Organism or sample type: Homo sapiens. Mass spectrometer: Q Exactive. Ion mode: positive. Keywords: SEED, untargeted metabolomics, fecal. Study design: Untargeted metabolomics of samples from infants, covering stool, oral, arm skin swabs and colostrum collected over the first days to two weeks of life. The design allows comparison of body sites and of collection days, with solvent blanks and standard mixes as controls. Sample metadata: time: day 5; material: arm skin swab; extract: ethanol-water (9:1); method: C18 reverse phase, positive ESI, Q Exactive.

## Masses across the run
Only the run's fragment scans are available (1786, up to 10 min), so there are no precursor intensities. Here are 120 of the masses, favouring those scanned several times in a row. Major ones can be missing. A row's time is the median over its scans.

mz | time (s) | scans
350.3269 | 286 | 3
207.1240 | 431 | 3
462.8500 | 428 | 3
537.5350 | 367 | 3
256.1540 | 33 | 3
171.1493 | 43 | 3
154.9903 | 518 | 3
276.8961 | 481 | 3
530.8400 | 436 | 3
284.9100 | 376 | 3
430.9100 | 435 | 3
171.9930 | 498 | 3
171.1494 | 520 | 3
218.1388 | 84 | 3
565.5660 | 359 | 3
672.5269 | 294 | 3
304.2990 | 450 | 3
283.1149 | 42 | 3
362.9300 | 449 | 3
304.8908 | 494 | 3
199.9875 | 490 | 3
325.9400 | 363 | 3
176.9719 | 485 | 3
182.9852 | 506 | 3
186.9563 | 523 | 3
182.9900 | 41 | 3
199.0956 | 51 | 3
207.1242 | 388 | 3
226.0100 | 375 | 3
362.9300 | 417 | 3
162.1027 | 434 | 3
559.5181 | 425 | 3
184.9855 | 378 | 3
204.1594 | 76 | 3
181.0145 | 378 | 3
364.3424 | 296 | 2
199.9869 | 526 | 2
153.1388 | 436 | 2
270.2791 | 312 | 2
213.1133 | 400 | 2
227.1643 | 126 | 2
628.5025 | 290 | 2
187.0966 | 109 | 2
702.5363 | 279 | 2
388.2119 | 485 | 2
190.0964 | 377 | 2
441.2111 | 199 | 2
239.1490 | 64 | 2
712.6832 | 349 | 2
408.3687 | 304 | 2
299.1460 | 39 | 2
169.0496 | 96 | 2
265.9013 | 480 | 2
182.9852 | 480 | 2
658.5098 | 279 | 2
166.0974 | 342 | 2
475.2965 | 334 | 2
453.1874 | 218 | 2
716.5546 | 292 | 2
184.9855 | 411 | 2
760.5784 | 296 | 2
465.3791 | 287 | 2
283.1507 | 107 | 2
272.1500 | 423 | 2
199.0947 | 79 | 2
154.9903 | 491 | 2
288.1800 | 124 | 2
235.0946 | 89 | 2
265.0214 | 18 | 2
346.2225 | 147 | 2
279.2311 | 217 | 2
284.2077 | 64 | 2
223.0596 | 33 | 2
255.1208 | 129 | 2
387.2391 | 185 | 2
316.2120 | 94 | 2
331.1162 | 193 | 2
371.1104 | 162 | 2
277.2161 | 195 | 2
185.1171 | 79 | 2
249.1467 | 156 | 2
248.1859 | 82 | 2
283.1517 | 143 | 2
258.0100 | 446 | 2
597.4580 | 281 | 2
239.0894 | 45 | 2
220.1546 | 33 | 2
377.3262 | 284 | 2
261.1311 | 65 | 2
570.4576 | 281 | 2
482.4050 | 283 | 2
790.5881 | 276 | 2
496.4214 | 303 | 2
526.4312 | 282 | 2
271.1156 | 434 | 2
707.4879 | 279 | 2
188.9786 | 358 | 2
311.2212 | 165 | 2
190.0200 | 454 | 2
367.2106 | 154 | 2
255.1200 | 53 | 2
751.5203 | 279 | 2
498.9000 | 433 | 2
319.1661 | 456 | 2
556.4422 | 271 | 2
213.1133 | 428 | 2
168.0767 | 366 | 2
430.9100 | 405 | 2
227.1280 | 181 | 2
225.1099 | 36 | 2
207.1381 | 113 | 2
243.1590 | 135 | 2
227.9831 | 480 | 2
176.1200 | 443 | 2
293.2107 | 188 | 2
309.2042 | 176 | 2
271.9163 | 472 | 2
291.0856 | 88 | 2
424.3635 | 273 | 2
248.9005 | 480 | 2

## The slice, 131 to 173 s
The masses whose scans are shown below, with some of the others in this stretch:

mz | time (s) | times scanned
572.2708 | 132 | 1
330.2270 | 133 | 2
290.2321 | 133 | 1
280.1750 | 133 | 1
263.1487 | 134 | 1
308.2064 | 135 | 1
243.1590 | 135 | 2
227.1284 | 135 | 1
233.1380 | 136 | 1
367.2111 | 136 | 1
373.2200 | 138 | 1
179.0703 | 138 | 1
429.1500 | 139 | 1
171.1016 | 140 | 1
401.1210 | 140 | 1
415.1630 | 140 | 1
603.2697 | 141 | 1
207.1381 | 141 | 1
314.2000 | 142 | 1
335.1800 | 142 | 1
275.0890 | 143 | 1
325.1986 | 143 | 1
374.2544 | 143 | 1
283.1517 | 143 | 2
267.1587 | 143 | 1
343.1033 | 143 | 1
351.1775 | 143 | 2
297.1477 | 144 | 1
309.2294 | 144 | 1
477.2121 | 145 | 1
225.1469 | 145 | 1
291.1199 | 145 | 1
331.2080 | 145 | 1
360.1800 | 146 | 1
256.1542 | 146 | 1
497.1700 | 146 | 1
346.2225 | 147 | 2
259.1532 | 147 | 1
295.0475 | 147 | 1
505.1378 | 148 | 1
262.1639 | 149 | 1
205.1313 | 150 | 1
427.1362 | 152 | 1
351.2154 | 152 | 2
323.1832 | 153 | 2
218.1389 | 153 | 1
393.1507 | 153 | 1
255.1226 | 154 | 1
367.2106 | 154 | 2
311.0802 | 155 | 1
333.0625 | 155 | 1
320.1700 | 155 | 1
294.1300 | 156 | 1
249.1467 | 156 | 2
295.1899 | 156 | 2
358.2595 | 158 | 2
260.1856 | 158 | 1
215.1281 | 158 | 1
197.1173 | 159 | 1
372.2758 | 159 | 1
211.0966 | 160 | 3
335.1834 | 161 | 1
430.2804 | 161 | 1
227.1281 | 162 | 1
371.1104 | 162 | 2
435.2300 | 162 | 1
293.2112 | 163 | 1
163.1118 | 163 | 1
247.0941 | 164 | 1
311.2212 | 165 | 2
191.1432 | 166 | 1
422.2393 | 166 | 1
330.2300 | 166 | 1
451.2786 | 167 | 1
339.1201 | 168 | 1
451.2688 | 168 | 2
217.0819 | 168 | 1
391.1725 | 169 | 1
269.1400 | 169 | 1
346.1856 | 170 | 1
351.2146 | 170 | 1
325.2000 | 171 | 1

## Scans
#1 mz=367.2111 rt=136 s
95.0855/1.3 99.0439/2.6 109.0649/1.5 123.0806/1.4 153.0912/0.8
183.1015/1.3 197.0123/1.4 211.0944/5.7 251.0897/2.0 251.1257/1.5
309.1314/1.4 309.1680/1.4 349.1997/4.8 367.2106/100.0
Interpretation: Tentative composition C20H31O6+.
Possible structures for C20H30O6 [M+H]+ (probability):
- CCCCCC(CC(=O)OC)c1c(O)cc(O)c(C(=O)CC(C)C)c1O (0.13)
- something else (0.87)
Assigned peaks:
- 95.0855: C7H11+
- 99.0439: C5H7O2+
- 109.0649: C7H9O+
- 123.0806: C8H11O+
- 153.0912: C9H13O2+
- 183.1015: C10H15O3+
- 251.0897: C13H15O5+
- 309.1314: C16H21O6+
- 309.1680: C17H25O5+
- 349.1997: C20H29O5+
- 367.2106: C20H31O6+ (precursor)

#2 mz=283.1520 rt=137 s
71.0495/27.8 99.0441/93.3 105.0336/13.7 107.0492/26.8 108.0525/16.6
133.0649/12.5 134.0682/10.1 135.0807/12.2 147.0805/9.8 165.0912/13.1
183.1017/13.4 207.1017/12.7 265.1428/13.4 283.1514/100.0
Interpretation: Neutral losses: H2O to 265.1428. Formula candidates: C15H23O5+ 0.58. Under C15H23O5+: assigned ions: 265.1428 C15H21O4+, 207.1017 C12H15O3+, 183.1017 C10H15O3+, 165.0912 C10H13O2+, 147.0805 C10H11O+, 135.0807 C9H11O+, 133.0649 C9H9O+, 107.0492 C7H7O+, 105.0336 C7H5O+, 99.0441 C5H7O2+, 71.0495 C4H7O+. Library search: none.

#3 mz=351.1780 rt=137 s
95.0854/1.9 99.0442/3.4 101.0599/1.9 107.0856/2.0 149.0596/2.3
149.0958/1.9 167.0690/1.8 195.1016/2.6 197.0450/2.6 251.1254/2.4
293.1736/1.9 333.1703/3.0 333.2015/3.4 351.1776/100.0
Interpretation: C17H28NaO6+; most likely C17H28O6 as [M+Na]+. No structure assigned.
Assigned peaks:
- 95.0854: C7H11+
- 99.0442: C5H7O2+
- 101.0599: C5H9O2+
- 107.0856: C8H11+
- 149.0596: C9H9O2+
- 149.0958: C10H13O+
- 167.0690: C7H12NaO3+
- 195.1016: C11H15O3+
- 197.0450: C9H9O5+
- 251.1254: C12H20NaO4+
- 351.1776: C17H28NaO6+ (precursor)

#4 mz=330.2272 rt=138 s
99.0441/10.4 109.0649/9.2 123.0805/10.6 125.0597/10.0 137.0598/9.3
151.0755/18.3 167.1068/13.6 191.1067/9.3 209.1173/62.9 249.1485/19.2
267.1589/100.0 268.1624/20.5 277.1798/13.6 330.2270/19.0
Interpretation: C17H32NO5+; most likely C17H28O5 as [M+NH4]+. No structure assigned.
Possible structures for C17H28O5 [M+NH4]+ (probability):
- Arteether, CCOC1OC2OC3(C)CCC4C(C)CCC(C1C)C24OO3 (0.22)
- something else (0.78)
Assigned peaks:
- 99.0441: C5H7O2+
- 109.0649: C7H9O+
- 123.0805: C8H11O+
- 125.0597: C7H9O2+
- 137.0598: C8H9O2+
- 151.0755: C9H11O2+
- 167.1068: C10H15O2+
- 249.1485: C15H21O3+
- 267.1589: C15H23O4+
- 277.1798: C17H25O3+
- 330.2270: C17H32NO5+ (precursor)

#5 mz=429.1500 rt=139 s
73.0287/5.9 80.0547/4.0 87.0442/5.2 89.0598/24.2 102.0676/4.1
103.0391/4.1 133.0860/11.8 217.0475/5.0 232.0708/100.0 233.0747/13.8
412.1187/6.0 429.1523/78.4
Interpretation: C21H26NaO8+; most likely C21H26O8 as [M+Na]+. No structure assigned.
Possible structures for C21H26O8 [M+Na]+ (probability):
- COc1cc(C(O)C(CO)Oc2c(OC)cc(C=CCO)cc2OC)ccc1O (0.45)
- COc1cc(C(O)C(C)Oc2c(OC)cc(C=CCO)cc2OC)cc(O)c1O (in silico) (0.03)
- something else (0.52)
Assigned peaks:
- 73.0287: C3H5O2+
- 87.0442: C4H7O2+
- 89.0598: C4H9O2+
- 103.0391: C4H7O3+
- 133.0860: C6H13O3+
- 217.0475: C10H10NaO4+
- 232.0708: C11H13NaO4+•
- 429.1523: C21H26NaO8+ (precursor)

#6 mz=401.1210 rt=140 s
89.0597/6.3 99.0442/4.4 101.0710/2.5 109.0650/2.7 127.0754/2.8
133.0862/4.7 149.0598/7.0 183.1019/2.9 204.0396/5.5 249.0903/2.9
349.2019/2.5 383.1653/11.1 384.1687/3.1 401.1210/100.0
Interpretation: C19H22NaO8+; most likely C19H22O8 as [M+Na]+. No structure assigned. This scan alone may not settle the call.
Assigned peaks:
- 89.0597: C4H9O2+
- 99.0442: C5H7O2+
- 109.0650: C7H9O+
- 127.0754: C7H11O2+
- 133.0862: C6H13O3+
- 149.0598: C9H9O2+
- 183.1019: C10H15O3+
- 204.0396: C9H9NaO4+•
- 401.1210: C19H22NaO8+ (precursor)

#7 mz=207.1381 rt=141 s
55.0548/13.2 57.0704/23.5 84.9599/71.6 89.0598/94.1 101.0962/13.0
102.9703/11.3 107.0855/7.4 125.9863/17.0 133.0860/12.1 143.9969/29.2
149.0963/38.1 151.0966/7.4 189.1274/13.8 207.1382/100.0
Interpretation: C13H19O2+; most likely C13H18O2 as [M+H]+. No structure assigned.
Assigned peaks:
- 55.0548: C4H7+
- 57.0704: C4H9+
- 101.0962: C6H13O+
- 107.0855: C8H11+
- 149.0963: C10H13O+
- 189.1274: C13H17O+
- 207.1382: C13H19O2+ (precursor)

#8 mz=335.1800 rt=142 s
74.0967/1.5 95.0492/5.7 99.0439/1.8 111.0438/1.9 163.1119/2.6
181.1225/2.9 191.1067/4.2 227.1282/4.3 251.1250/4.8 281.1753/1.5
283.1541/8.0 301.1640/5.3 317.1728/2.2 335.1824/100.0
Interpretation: By mass alone: 74.0967 C4H12N+. No formula scored well. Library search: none.

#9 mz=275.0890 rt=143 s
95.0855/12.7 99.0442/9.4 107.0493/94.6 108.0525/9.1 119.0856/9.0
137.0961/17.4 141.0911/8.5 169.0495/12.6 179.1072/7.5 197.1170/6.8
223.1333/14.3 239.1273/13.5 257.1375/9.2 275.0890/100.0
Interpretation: By mass alone: 119.0856 C9H11+, 95.0855 C7H11+. Formula candidates: C13H16NaO5+ 0.09. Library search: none.

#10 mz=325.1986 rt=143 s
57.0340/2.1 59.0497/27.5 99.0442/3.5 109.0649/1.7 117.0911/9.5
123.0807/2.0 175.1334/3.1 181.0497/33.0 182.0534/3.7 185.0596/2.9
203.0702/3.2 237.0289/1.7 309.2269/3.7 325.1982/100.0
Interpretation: By mass alone: 59.0497 C3H7O+, 57.0340 C3H5O+. Formula candidates: C18H29O5+ 0.12. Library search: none.

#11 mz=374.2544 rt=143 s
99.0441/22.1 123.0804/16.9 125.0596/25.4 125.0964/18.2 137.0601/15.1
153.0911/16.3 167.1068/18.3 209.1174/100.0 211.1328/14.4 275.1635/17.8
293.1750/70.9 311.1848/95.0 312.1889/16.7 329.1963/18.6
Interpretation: C19H36NO6+; most likely C19H32O6 as [M+NH4]+. No structure assigned.
Assigned peaks:
- 99.0441: C5H7O2+
- 123.0804: C8H11O+
- 125.0596: C7H9O2+
- 125.0964: C8H13O+
- 137.0601: C8H9O2+
- 153.0911: C9H13O2+
- 167.1068: C10H15O2+
- 211.1328: C12H19O3+
- 275.1635: C17H23O3+
- 293.1750: C17H25O4+
- 311.1848: C17H27O5+
- 329.1963: C17H29O6+

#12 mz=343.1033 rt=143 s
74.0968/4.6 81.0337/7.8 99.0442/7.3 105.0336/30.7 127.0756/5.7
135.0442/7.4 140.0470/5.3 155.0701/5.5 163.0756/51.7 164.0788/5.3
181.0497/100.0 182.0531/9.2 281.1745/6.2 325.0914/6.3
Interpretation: Tentatively COc1cc(C(=O)OCC2OC(O)C(O)C(O)C2O)cc(OC)c1O or a related isomer (C15H20O10, [M+H-H2O]+). Class: Tannins.
Assigned peaks:
- 81.0337: C5H5O+
- 99.0442: C5H7O2+
- 105.0336: C7H5O+
- 127.0756: C7H11O2+
- 135.0442: C8H7O2+
- 155.0701: C8H11O3+
- 163.0756: C10H11O2+
- 181.0497: C9H9O4+
- 325.0914: C15H17O8+

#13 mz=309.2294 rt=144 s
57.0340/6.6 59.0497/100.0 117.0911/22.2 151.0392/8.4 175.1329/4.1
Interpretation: C15H33O6+; most likely C15H32O6 as [M+H]+. No structure assigned. This scan alone may not settle the call.
Assigned peaks:
- 57.0340: C3H5O+
- 59.0497: C3H7O+
- 117.0911: C6H13O2+
- 175.1329: C9H19O3+

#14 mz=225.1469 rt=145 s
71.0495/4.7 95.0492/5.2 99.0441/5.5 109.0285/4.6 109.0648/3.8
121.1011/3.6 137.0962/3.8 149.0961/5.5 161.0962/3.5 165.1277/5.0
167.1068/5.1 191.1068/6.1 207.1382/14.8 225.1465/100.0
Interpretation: Formula candidates: C13H21O3+ 0.87. Under C13H21O3+: assigned ions: 207.1382 C13H19O2+, 191.1068 C12H15O2+, 167.1068 C10H15O2+, 165.1277 C11H17O+, 161.0962 C11H13O+, 149.0961 C10H13O+, 137.0962 C9H13O+, 121.1011 C9H13+, 109.0648 C7H9O+, 109.0285 C6H5O2+, 99.0441 C5H7O2+, 95.0492 C6H7O+, 71.0495 C4H7O+. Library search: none.

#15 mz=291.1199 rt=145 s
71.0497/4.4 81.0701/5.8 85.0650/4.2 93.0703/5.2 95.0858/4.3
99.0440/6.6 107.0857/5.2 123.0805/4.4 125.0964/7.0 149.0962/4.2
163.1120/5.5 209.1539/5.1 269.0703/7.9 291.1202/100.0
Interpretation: C14H20NaO5+; most likely C14H20O5 as [M+Na]+. No structure assigned.
Assigned peaks:
- 71.0497: C4H7O+
- 81.0701: C6H9+
- 85.0650: C5H9O+
- 93.0703: C7H9+
- 95.0858: C7H11+
- 99.0440: C5H7O2+
- 107.0857: C8H11+
- 123.0805: C8H11O+
- 125.0964: C8H13O+
- 149.0962: C10H13O+
- 163.1120: C11H15O+
- 291.1202: C14H20NaO5+ (precursor)

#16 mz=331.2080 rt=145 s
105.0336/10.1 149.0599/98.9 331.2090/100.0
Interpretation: Tentative composition C15H32NaO6+. This ion alone may not settle the call.

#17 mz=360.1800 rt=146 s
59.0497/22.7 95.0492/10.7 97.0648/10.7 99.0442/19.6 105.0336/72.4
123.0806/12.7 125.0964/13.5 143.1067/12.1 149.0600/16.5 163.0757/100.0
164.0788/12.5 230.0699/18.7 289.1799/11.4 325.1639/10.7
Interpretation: C20H26NO5+; most likely C20H22O5 as [M+NH4]+. No structure assigned.
Assigned peaks:
- 59.0497: C3H7O+
- 95.0492: C6H7O+
- 97.0648: C6H9O+
- 99.0442: C5H7O2+
- 105.0336: C7H5O+
- 123.0806: C8H11O+
- 125.0964: C8H13O+
- 143.1067: C8H15O2+
- 149.0600: C9H9O2+
- 163.0757: C10H11O2+
- 289.1799: C18H25O3+

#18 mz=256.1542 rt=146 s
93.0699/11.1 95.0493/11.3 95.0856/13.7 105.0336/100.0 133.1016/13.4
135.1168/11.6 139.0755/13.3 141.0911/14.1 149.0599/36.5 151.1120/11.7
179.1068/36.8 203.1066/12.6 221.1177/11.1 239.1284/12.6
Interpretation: C13H22NO4+; most likely C13H18O4 as [M+NH4]+. No structure assigned.
Assigned peaks:
- 93.0699: C7H9+
- 95.0493: C6H7O+
- 95.0856: C7H11+
- 105.0336: C7H5O+
- 133.1016: C10H13+
- 135.1168: C10H15+
- 139.0755: C8H11O2+
- 141.0911: C8H13O2+
- 151.1120: C10H15O+
- 179.1068: C11H15O2+
- 203.1066: C13H15O2+
- 221.1177: C13H17O3+
- 239.1284: C13H19O4+

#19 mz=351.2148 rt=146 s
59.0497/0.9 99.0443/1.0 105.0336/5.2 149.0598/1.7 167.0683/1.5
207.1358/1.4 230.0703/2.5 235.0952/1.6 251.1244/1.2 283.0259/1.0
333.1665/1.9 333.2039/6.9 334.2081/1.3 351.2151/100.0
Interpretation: C18H32NaO5+; most likely C18H32O5 as [M+Na]+. No structure assigned.
Assigned peaks:
- 59.0497: C3H7O+
- 99.0443: C5H7O2+
- 105.0336: C7H5O+
- 149.0598: C9H9O2+
- 167.0683: C7H12NaO3+
- 207.1358: C11H20NaO2+
- 235.0952: C11H16NaO4+
- 251.1244: C12H20NaO4+
- 333.2039: C18H30NaO4+
- 351.2151: C18H32NaO5+ (precursor)

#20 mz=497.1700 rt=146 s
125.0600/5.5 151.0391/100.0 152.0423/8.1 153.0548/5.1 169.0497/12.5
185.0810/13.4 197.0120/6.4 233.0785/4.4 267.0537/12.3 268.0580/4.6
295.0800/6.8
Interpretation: Tentatively COc1cc(C(=O)OCC2OC(Oc3cc(OC)c(OC)c(OC)c3)C(O)C(O)C2O)ccc1O or a related isomer (C23H28O12, [M+H]+).
Assigned peaks:
- 125.0600: C7H9O2+
- 151.0391: C8H7O3+
- 153.0548: C8H9O3+
- 169.0497: C8H9O4+
- 185.0810: C9H13O4+
- 295.0800: C14H15O7+

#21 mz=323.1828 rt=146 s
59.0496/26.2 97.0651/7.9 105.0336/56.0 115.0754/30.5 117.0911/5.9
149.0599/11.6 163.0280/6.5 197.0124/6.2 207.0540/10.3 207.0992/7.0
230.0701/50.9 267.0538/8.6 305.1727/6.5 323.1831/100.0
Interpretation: Tentative composition C18H27O5+. This scan alone may not settle the call.
Assigned peaks:
- 59.0496: C3H7O+
- 97.0651: C6H9O+
- 105.0336: C7H5O+
- 115.0754: C6H11O2+
- 117.0911: C6H13O2+
- 149.0599: C9H9O2+
- 305.1727: C18H25O4+
- 323.1831: C18H27O5+ (precursor)

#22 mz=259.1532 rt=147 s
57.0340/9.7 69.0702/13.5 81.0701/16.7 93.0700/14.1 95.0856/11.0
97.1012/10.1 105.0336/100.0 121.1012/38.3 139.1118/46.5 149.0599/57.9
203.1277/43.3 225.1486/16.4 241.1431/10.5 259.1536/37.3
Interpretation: C13H23O5+; most likely C13H22O5 as [M+H]+. No structure assigned.
Possible structures for C13H22O5 [M+H]+ (probability):
- 10-(oxiran-2-ylmethoxy)-10-oxodecanoic acid, O=C(O)CCCCCCCCC(=O)OCC1CO1 (0.09)
- O=C1CCCCCCCCC(=O)OCC(O)CO1 (in silico) (0.03)
- something else (0.88)
Assigned peaks:
- 57.0340: C3H5O+
- 69.0702: C5H9+
- 81.0701: C6H9+
- 93.0700: C7H9+
- 95.0856: C7H11+
- 97.1012: C7H13+
- 105.0336: C7H5O+
- 121.1012: C9H13+
- 139.1118: C9H15O+
- 203.1277: C10H19O4+
- 241.1431: C13H21O4+
- 259.1536: C13H23O5+ (precursor)

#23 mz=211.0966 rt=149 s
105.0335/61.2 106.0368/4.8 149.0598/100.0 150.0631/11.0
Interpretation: Tentatively 2-(2-Hydroxyethoxy)ethyl benzoate, O=C(OCCOCCO)c1ccccc1 or a related isomer (C11H14O4, [M+H]+). Class: Benzene and substituted derivatives.
Possible structures for C11H14O4 [M+H]+ (probability):
- 2-(2-Hydroxyethoxy)ethyl benzoate, O=C(OCCOCCO)c1ccccc1 (0.44)
- something else (0.56)
Assigned peaks:
- 105.0335: C7H5O+
- 149.0598: C9H9O2+

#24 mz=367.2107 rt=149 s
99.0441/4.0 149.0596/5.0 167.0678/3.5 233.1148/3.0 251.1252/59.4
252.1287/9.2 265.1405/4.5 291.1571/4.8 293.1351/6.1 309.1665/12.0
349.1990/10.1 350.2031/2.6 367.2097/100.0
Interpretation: Reads as magnesium adduct ion (MgC16H36O5Cl+).

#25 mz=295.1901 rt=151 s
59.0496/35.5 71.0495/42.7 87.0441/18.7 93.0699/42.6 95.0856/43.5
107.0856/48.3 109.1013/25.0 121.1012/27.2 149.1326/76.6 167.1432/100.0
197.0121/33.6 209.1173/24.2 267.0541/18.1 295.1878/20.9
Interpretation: C17H27O4+; most likely C17H26O4 as [M+H]+. No structure assigned.
Assigned peaks:
- 59.0496: C3H7O+
- 71.0495: C4H7O+
- 87.0441: C4H7O2+
- 93.0699: C7H9+
- 95.0856: C7H11+
- 107.0856: C8H11+
- 109.1013: C8H13+
- 121.1012: C9H13+
- 149.1326: C11H17+
- 167.1432: C11H19O+
- 209.1173: C12H17O3+
- 295.1878: C17H27O4+ (precursor)

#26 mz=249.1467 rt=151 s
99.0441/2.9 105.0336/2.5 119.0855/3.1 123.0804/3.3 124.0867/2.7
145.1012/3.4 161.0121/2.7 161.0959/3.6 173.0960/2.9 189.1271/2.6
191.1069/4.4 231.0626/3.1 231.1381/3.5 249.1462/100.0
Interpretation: Formula candidates: C15H21O3+ 0.85. Under C15H21O3+: fragments: 231.1381 C15H19O2+, 191.1069 C12H15O2+, 189.1271 C13H17O+, 173.0960 C12H13O+, 161.0959 C11H13O+, 145.1012 C11H13+, 123.0804 C8H11O+, 119.0855 C9H11+, 105.0336 C7H5O+, 99.0441 C5H7O2+. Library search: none.

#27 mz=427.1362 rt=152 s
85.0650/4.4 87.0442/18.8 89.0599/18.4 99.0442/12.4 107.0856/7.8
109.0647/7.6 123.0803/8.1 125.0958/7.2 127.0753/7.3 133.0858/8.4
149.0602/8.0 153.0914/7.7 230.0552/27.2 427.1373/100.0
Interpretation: C21H24NaO8+; most likely C21H24O8 as [M+Na]+. No structure assigned.
Possible structures for C21H24O8 [M+Na]+ (probability):
- COC(=O)C=Cc1ccc(OC(CO)C(O)c2ccc(O)c(OC)c2)c(OC)c1 (0.07)
- armaosigenin, COc1cc(C(O)C(CO)Oc2c(OC)cc(C=CC=O)cc2OC)ccc1O (0.05)
- something else (0.88)
Assigned peaks:
- 85.0650: C5H9O+
- 87.0442: C4H7O2+
- 89.0599: C4H9O2+
- 99.0442: C5H7O2+
- 107.0856: C8H11+
- 109.0647: C7H9O+
- 123.0803: C8H11O+
- 125.0958: C8H13O+
- 127.0753: C7H11O2+
- 133.0858: C6H13O3+
- 149.0602: C9H9O2+
- 153.0914: C9H13O2+
- 230.0552: C11H11NaO4+•
- 427.1373: C21H24NaO8+ (precursor)

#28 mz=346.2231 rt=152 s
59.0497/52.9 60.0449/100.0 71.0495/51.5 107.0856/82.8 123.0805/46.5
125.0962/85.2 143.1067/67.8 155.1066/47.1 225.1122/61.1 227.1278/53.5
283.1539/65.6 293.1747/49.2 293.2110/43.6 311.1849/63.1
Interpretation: This mass peaks at the same time as that of scan 3, and the two masses fit one molecule, C17H28O6, as [M+Na]+ there and [M+NH4]+ here. The ion is then C17H32NO6+.
Assigned peaks:
- 59.0497: C3H7O+
- 71.0495: C4H7O+
- 107.0856: C8H11+
- 123.0805: C8H11O+
- 125.0962: C8H13O+
- 143.1067: C8H15O2+
- 155.1066: C9H15O2+
- 227.1278: C12H19O4+
- 283.1539: C15H23O5+
- 293.1747: C17H25O4+
- 311.1849: C17H27O5+

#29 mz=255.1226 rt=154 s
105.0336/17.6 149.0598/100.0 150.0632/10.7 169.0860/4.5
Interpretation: [M+H]+ of C13H18O5, probably 2-[2-(2-hydroxyethoxy)ethoxy]ethyl benzoate, O=C(OCCOCCOCCO)c1ccccc1. Class: Benzene and substituted derivatives.
Possible structures for C13H18O5 [M+H]+ (probability):
- 2-[2-(2-hydroxyethoxy)ethoxy]ethyl benzoate, O=C(OCCOCCOCCO)c1ccccc1 (0.79)
- something else (0.21)
Assigned peaks:
- 105.0336: C7H5O+ benzoyl
- 149.0598: C9H9O2+
- 169.0860: C9H13O3+

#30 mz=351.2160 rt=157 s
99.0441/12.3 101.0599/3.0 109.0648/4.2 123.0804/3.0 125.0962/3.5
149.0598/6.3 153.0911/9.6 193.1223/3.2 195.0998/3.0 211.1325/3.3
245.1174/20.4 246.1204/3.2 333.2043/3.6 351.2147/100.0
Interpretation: The ion is C20H31O5+. This scan alone may not settle the call.
Assigned peaks:
- 99.0441: C5H7O2+
- 101.0599: C5H9O2+
- 109.0648: C7H9O+
- 123.0804: C8H11O+
- 125.0962: C8H13O+
- 149.0598: C9H9O2+
- 153.0911: C9H13O2+
- 193.1223: C12H17O2+
- 211.1325: C12H19O3+
- 333.2043: C20H29O4+
- 351.2147: C20H31O5+ (precursor)

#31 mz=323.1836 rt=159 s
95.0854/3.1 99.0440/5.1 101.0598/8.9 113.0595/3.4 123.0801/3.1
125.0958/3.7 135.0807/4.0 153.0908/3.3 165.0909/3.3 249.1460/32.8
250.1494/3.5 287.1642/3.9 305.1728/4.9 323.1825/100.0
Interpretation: Tentative composition C16H28NaO5+.
Assigned peaks:
- 95.0854: C7H11+
- 99.0440: C5H7O2+
- 101.0598: C5H9O2+
- 113.0595: C6H9O2+
- 123.0801: C8H11O+
- 125.0958: C8H13O+
- 135.0807: C9H11O+
- 153.0908: C9H13O2+
- 165.0909: C10H13O2+
- 249.1460: C13H22NaO3+
- 305.1728: C16H26NaO4+
- 323.1825: C16H28NaO5+ (precursor)

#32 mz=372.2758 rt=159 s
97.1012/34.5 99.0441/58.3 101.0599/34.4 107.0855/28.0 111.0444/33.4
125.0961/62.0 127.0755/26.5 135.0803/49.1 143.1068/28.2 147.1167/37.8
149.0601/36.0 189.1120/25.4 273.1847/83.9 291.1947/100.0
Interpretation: Tentative composition C20H38NO5+. This scan alone may not settle the call.
Assigned peaks:
- 97.1012: C7H13+
- 99.0441: C5H7O2+
- 101.0599: C5H9O2+
- 107.0855: C8H11+
- 111.0444: C6H7O2+
- 125.0961: C8H13O+
- 127.0755: C7H11O2+
- 135.0803: C9H11O+
- 143.1068: C8H15O2+
- 147.1167: C11H15+
- 149.0601: C9H9O2+
- 189.1120: C9H17O4+
- 273.1847: C18H25O2+
- 291.1947: C18H27O3+

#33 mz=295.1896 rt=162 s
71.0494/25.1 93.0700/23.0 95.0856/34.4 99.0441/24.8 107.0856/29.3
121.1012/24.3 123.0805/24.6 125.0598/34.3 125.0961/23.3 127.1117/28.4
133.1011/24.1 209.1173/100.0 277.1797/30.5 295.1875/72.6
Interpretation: Neutral losses: H2O to 277.1797. Formula candidates: C17H27O4+ 0.90. Top candidate: [M+H]+ of C17H26O4. Under C17H27O4+: assigned product ions: 277.1797 C17H25O3+, 209.1173 C12H17O3+, 133.1011 C10H13+, 127.1117 C8H15O+, 125.0961 C8H13O+, 125.0598 C7H9O2+, 123.0805 C8H11O+, 121.1012 C9H13+, 107.0856 C8H11+, 99.0441 C5H7O2+, 95.0856 C7H11+, 93.0700 C7H9+, 71.0494 C4H7O+. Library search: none. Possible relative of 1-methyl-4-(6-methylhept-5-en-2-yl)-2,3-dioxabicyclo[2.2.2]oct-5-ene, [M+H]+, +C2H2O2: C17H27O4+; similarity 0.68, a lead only.

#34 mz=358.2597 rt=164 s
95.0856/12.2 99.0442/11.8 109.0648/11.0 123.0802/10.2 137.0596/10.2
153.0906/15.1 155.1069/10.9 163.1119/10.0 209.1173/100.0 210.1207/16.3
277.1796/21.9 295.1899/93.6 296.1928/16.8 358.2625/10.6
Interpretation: C19H36NO5+; most likely C19H32O5 as [M+NH4]+. No structure assigned. This scan alone may not settle the call.
Assigned peaks:
- 95.0856: C7H11+
- 99.0442: C5H7O2+
- 109.0648: C7H9O+
- 123.0802: C8H11O+
- 137.0596: C8H9O2+
- 153.0906: C9H13O2+
- 155.1069: C9H15O2+
- 163.1119: C11H15O+
- 277.1796: C17H25O3+
- 295.1899: C17H27O4+
- 358.2625: C19H36NO5+ (precursor)

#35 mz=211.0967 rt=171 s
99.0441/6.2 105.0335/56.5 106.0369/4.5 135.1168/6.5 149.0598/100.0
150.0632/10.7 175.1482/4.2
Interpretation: Tentatively 2-(2-Hydroxyethoxy)ethyl benzoate, O=C(OCCOCCO)c1ccccc1 or a related isomer (C11H14O4, [M+H]+). Class: Benzene and substituted derivatives.
Possible structures for C11H14O4 [M+H]+ (probability):
- 2-(2-Hydroxyethoxy)ethyl benzoate, O=C(OCCOCCO)c1ccccc1 (0.22)
- something else (0.78)
Assigned peaks:
- 99.0441: C5H7O2+
- 105.0335: C7H5O+
- 149.0598: C9H9O2+

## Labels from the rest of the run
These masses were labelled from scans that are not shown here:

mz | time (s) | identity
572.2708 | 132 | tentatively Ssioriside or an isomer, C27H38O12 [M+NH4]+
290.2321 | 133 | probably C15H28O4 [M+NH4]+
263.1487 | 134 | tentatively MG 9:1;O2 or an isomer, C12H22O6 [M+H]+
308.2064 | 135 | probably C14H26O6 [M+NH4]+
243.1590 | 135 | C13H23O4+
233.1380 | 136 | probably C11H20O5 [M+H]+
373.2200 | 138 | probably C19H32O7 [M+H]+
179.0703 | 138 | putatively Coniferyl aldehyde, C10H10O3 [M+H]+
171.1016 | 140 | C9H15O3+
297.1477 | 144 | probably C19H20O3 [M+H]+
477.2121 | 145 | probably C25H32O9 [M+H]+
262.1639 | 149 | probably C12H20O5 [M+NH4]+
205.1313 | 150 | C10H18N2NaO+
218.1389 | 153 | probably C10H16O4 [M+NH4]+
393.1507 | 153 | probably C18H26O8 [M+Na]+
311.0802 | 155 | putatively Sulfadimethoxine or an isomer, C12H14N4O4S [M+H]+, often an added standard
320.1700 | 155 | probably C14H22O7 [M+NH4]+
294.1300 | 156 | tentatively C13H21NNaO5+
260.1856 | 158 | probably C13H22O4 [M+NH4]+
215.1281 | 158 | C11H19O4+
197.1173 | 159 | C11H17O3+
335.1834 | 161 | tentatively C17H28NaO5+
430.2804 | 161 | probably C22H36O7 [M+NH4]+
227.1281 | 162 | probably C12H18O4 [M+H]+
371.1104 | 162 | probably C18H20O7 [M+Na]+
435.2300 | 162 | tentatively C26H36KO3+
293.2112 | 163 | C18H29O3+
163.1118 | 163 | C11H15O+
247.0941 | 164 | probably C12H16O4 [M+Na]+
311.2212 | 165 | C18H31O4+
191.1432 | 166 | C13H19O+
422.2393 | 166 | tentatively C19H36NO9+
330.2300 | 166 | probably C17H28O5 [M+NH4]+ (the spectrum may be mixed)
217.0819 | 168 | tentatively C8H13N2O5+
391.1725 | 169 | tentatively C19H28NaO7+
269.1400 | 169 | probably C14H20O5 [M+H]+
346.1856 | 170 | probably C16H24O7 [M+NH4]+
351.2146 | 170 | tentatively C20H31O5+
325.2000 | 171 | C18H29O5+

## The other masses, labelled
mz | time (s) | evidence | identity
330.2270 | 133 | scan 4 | probably C17H28O5 [M+NH4]+
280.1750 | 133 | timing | probably [M+NH4]+ of the molecule that gives 263.1487 (tentatively MG 9:1;O2 or an isomer)
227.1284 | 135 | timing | probably [M+H-2H2O]+ of the molecule that gives 263.1487 (tentatively MG 9:1;O2 or an isomer)
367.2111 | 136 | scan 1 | tentatively C20H31O6+
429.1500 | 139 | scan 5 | probably C21H26O8 [M+Na]+
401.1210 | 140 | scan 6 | probably C19H22O8 [M+Na]+
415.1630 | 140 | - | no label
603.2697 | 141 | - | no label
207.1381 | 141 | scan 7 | probably C13H18O2 [M+H]+
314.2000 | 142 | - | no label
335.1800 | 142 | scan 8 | no label
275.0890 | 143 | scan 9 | no label
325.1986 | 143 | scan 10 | no label
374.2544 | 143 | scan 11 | probably C19H32O6 [M+NH4]+
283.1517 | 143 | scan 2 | no label
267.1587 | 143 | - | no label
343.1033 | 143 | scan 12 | tentatively COc1cc(C(=O)OCC2OC(O)C(O)C(O)C2O)cc(OC)c1O or an isomer, C15H20O10 [M+H-H2O]+
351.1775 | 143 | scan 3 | probably C17H28O6 [M+Na]+
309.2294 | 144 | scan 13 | probably C15H32O6 [M+H]+
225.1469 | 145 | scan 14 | no label
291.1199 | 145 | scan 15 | probably C14H20O5 [M+Na]+
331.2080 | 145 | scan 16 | tentatively C15H32NaO6+
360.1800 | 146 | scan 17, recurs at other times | probably C20H22O5 [M+NH4]+ (perhaps background, or a peak's tail)
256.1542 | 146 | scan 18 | probably C13H18O4 [M+NH4]+
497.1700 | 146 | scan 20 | tentatively COc1cc(C(=O)OCC2OC(Oc3cc(OC)c(OC)c(OC)c3)C(O)C(O)C2O)ccc1O or an isomer, C23H28O12 [M+H]+
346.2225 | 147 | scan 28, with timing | probably [M+NH4]+ of the molecule that gives 351.1775 (C17H28O6)
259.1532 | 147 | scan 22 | probably C13H22O5 [M+H]+
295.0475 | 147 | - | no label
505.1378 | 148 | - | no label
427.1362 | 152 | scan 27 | probably C21H24O8 [M+Na]+
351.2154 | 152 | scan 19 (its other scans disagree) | probably C18H32O5 [M+Na]+
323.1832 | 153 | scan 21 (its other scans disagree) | tentatively C18H27O5+
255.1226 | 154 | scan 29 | likely 2-[2-(2-hydroxyethoxy)ethoxy]ethyl benzoate, C13H18O5 [M+H]+, usually a lab contaminant
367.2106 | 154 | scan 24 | probably a magnesium adduct ion
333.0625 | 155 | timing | probably [M+Na]+ of the molecule that gives 311.0802 (putatively Sulfadimethoxine or an isomer), often an added standard
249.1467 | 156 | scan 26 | no label
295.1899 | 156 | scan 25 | probably C17H26O4 [M+H]+
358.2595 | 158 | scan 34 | probably C19H32O5 [M+NH4]+
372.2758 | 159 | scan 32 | tentatively C20H38NO5+
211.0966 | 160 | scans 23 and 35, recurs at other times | tentatively 2-(2-Hydroxyethoxy)ethyl benzoate or an isomer, C11H14O4 [M+H]+, usually a lab contaminant (perhaps background, or a peak's tail)
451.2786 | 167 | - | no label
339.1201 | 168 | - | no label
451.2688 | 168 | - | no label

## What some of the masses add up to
- At 134 s, 3 masses probably come from one molecule, tentatively MG 9:1;O2 or an isomer (C12H22O6): 263.1487 [M+H]+, 280.1750 [M+NH4]+ and 227.1284 [M+H-2H2O]+.
- At 143 s, 2 masses probably come from one molecule, C17H28O6: 351.1775 [M+Na]+ and 346.2225 [M+NH4]+.
- At 155 s, 2 masses probably come from one molecule, putatively Sulfadimethoxine or an isomer (C12H14N4O4S), often an added standard: 311.0802 [M+H]+ and 333.0625 [M+Na]+.